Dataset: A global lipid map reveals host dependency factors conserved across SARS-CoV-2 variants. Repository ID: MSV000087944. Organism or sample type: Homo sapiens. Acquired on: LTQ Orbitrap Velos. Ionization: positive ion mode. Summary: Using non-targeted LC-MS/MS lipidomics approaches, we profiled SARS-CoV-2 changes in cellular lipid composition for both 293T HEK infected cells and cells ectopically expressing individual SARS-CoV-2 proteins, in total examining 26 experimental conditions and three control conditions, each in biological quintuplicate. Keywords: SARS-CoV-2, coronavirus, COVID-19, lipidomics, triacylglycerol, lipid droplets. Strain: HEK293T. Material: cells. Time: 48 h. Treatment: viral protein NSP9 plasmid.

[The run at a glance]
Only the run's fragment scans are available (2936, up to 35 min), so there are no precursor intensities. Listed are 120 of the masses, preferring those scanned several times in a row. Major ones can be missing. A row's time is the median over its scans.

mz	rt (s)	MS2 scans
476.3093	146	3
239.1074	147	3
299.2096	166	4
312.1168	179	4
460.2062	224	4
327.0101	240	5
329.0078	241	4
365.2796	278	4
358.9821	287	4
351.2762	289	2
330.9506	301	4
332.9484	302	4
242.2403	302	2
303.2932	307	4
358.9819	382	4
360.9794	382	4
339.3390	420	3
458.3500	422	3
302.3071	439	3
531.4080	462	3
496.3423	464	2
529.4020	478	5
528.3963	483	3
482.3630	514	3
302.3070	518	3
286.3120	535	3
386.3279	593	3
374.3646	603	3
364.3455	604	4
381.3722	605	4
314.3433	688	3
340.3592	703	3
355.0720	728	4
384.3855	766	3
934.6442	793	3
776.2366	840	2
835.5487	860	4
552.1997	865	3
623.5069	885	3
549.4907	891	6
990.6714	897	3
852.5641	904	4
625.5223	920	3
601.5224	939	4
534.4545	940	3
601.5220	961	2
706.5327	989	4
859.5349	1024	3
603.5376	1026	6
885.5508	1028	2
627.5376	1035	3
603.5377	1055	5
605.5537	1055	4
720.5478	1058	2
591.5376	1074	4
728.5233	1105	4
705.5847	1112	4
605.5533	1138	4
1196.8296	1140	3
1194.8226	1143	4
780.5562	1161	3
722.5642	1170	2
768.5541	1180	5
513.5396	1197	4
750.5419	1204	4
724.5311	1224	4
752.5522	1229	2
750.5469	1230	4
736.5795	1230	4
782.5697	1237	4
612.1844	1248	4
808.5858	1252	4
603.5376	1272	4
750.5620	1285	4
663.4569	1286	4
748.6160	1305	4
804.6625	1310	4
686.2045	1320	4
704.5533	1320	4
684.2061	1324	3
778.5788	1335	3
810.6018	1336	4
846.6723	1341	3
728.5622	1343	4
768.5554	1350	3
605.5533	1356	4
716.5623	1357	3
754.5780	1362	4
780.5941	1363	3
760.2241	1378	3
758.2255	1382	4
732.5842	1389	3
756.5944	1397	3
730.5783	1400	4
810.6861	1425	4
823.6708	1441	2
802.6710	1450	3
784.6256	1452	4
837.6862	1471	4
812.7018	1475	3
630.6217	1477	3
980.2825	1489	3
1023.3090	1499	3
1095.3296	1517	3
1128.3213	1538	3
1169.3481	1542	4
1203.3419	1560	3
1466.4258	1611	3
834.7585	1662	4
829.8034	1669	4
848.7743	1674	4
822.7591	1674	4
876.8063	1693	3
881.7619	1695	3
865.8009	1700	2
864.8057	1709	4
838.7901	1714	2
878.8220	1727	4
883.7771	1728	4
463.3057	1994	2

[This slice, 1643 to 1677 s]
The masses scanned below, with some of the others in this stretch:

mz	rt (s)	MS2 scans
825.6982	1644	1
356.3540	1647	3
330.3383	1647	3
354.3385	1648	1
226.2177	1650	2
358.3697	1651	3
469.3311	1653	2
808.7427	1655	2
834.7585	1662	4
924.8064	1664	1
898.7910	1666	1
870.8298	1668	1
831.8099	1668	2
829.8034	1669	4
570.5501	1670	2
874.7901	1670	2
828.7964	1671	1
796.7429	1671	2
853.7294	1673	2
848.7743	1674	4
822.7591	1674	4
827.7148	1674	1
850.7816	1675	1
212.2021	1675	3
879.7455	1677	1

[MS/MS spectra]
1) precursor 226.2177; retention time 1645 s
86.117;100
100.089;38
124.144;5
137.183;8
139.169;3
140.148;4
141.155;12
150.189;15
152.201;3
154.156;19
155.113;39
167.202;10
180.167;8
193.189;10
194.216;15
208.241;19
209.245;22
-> Best ion formula, uncertain: C14H28NO+. A better scan would help confirm this. Some main peaks are unassigned, so the spectrum may be mixed.

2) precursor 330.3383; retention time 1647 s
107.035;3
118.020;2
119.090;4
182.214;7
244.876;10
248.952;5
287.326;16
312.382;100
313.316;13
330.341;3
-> Best ion formula, uncertain: C20H44NO2+. Some main peaks are unassigned, so the spectrum may be mixed.

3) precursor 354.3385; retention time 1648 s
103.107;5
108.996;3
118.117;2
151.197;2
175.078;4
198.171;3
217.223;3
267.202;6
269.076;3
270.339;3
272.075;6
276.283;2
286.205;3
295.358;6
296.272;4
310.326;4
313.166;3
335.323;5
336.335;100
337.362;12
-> Best ion formula, uncertain: C22H44NO2+. Some main peaks are unassigned, so the spectrum may be mixed.

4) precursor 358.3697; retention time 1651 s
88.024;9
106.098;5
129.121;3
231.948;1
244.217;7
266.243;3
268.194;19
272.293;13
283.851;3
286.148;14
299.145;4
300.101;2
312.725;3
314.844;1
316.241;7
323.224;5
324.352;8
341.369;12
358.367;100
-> Ion formula C22H48NO2+; adduct and structure open. A better scan would help confirm this.

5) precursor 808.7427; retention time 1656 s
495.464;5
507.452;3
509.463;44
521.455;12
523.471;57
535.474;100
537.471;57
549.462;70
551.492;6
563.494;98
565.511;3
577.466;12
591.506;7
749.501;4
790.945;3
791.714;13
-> Ion formula C50H98NO6+; adduct and structure open.

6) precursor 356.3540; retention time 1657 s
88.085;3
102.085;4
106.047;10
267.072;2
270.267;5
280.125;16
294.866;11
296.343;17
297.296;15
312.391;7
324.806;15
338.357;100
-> Ion formula C22H46NO2+; adduct and structure open. Some main peaks are unassigned, so the spectrum may be mixed.

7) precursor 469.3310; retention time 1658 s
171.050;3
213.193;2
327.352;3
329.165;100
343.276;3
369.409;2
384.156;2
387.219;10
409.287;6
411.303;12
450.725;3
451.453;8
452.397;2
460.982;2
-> Best ion formula, uncertain: C28H46NaO4+. A better scan would help confirm this. Some main peaks are unassigned, so the spectrum may be mixed.

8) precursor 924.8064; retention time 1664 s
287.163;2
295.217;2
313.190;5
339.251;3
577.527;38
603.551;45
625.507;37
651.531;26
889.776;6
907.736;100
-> Best ion formula, uncertain: C59H106NO6+.

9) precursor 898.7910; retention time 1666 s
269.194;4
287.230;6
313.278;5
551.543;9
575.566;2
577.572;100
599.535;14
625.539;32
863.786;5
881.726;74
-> Best ion formula, uncertain: C57H104NO6+.

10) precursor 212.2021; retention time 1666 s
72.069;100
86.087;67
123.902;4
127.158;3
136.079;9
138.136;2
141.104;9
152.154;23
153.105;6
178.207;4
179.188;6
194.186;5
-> Best ion formula, uncertain: C13H26NO+. A better scan would help confirm this. Some main peaks are unassigned, so the spectrum may be mixed.

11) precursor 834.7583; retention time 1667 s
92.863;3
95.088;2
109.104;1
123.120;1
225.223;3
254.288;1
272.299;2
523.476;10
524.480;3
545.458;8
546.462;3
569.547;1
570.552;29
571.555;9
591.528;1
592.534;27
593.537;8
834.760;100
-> Best ion formula, uncertain: C52H100NO6+. A better scan would help confirm this.

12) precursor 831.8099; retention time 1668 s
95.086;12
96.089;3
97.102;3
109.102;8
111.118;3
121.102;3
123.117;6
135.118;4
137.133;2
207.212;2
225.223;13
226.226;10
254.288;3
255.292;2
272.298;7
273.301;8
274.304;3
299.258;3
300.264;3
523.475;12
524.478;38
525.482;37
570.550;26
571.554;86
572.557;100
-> Small ions: 123.117 C9H15+, 109.102 C8H13+, 95.086 C7H11+.

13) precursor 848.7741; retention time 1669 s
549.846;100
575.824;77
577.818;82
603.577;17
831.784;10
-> Best ion formula, uncertain: C53H102NO6+. Some main peaks are unassigned, so the spectrum may be mixed.

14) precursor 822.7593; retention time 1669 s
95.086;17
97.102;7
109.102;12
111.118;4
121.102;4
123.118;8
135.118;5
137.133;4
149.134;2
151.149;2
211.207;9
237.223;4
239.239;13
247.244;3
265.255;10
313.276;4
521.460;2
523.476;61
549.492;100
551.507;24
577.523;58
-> Level 3: TG 48:1 | C51H96O6 | [M+NH4]+.
Assigned peaks: 577.523 = C37H69O4+; 551.507 = C35H67O4+; 549.492 = C35H65O4+; 523.476 = C33H63O4+; 265.255 = C18H33O+; 239.239 = C16H31O+; 237.223 = C16H29O+; 211.207 = C14H27O+; 137.133 = C10H17+; 135.118 = C10H15+; 123.118 = C9H15+; 121.102 = C9H13+; 111.118 = C8H15+; 109.102 = C8H13+; 97.102 = C7H13+; 95.086 = C7H11+

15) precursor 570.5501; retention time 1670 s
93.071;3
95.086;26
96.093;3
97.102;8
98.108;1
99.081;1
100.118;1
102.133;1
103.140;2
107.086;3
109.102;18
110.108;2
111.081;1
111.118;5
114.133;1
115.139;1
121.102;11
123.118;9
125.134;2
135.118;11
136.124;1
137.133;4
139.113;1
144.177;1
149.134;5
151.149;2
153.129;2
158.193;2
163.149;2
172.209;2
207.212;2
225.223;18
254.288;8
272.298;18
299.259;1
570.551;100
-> Small ions: 163.149 C12H19+, 153.129 C10H17O+, 151.149 C11H19+, 149.134 C11H17+, 137.133 C10H17+, 135.118 C10H15+, 125.134 C9H17+, 123.118 C9H15+, 121.102 C9H13+, 111.118 C8H15+, 111.081 C7H11O+, 109.102 C8H13+, 107.086 C8H11+, 97.102 C7H13+, 95.086 C7H11+, 93.071 C7H9+.

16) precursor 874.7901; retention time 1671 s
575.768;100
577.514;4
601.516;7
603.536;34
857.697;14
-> Ion formula C55H104NO6+; adduct and structure open.

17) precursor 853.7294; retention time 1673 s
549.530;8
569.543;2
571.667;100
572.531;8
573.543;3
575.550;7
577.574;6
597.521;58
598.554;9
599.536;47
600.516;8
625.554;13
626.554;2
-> Ion formula C53H98NaO6+; adduct and structure open. A better scan would help confirm this.

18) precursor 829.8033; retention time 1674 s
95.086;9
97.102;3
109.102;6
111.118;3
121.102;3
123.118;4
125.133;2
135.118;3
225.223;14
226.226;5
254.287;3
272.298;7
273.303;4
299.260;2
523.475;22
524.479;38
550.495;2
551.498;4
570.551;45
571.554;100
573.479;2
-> Small ions: 109.102 C8H13+, 95.086 C7H11+.

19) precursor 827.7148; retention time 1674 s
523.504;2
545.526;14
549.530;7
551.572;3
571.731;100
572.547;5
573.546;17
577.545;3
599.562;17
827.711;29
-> Appears at about the same time as scan 14, and the two masses fit one molecule, C51H96O6, as [M+NH4]+ there and [M+Na]+ here. The ion is then C51H96NaO6+.

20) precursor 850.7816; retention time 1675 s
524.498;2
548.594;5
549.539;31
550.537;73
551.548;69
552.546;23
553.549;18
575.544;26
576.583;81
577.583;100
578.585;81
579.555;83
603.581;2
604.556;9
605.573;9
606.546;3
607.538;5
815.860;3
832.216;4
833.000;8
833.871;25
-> Best ion formula, uncertain: C53H102NO6+. What was isolated is the M+2 isotope of that ion.

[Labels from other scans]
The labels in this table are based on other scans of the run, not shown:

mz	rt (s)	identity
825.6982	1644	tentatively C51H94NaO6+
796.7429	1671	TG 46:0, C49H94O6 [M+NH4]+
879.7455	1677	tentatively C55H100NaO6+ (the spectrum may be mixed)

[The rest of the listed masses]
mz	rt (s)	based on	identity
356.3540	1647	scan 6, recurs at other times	probably C22H46NO2+ (the spectrum may be mixed) (perhaps background, or a peak's tail)
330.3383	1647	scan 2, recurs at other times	tentatively C20H44NO2+ (the spectrum may be mixed) (perhaps background, or a peak's tail)
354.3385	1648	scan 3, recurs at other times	tentatively C22H44NO2+ (the spectrum may be mixed) (perhaps background, or a peak's tail)
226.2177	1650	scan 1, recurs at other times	tentatively C14H28NO+ (the spectrum may be mixed) (perhaps background, or a peak's tail)
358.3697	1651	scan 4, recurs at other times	probably C22H48NO2+ (perhaps background, or a peak's tail)
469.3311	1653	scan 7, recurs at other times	tentatively C28H46NaO4+ (the spectrum may be mixed) (perhaps background, or a peak's tail)
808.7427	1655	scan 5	probably C50H98NO6+
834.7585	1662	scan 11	tentatively C52H100NO6+
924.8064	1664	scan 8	tentatively C59H106NO6+
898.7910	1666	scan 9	tentatively C57H104NO6+
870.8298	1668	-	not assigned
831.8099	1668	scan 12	not assigned
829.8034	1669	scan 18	not assigned
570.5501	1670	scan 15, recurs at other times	not assigned (perhaps background, or a peak's tail)
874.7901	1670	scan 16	probably C55H104NO6+
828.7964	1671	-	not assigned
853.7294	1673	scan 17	probably C53H98NaO6+
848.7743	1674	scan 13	tentatively C53H102NO6+ (the spectrum may be mixed)
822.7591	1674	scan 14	TG 48:1, C51H96O6 [M+NH4]+
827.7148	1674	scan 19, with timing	probably [M+Na]+ of the molecule that gives 822.7591 (TG 48:1)
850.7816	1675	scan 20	perhaps an isotope peak of C53H102NO6+
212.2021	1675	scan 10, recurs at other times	tentatively C13H26NO+ (the spectrum may be mixed) (perhaps background, or a peak's tail)

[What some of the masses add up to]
- At 1674 s, 2 masses probably come from one molecule, TG 48:1 (C51H96O6): 822.7591 [M+NH4]+ and 827.7148 [M+Na]+.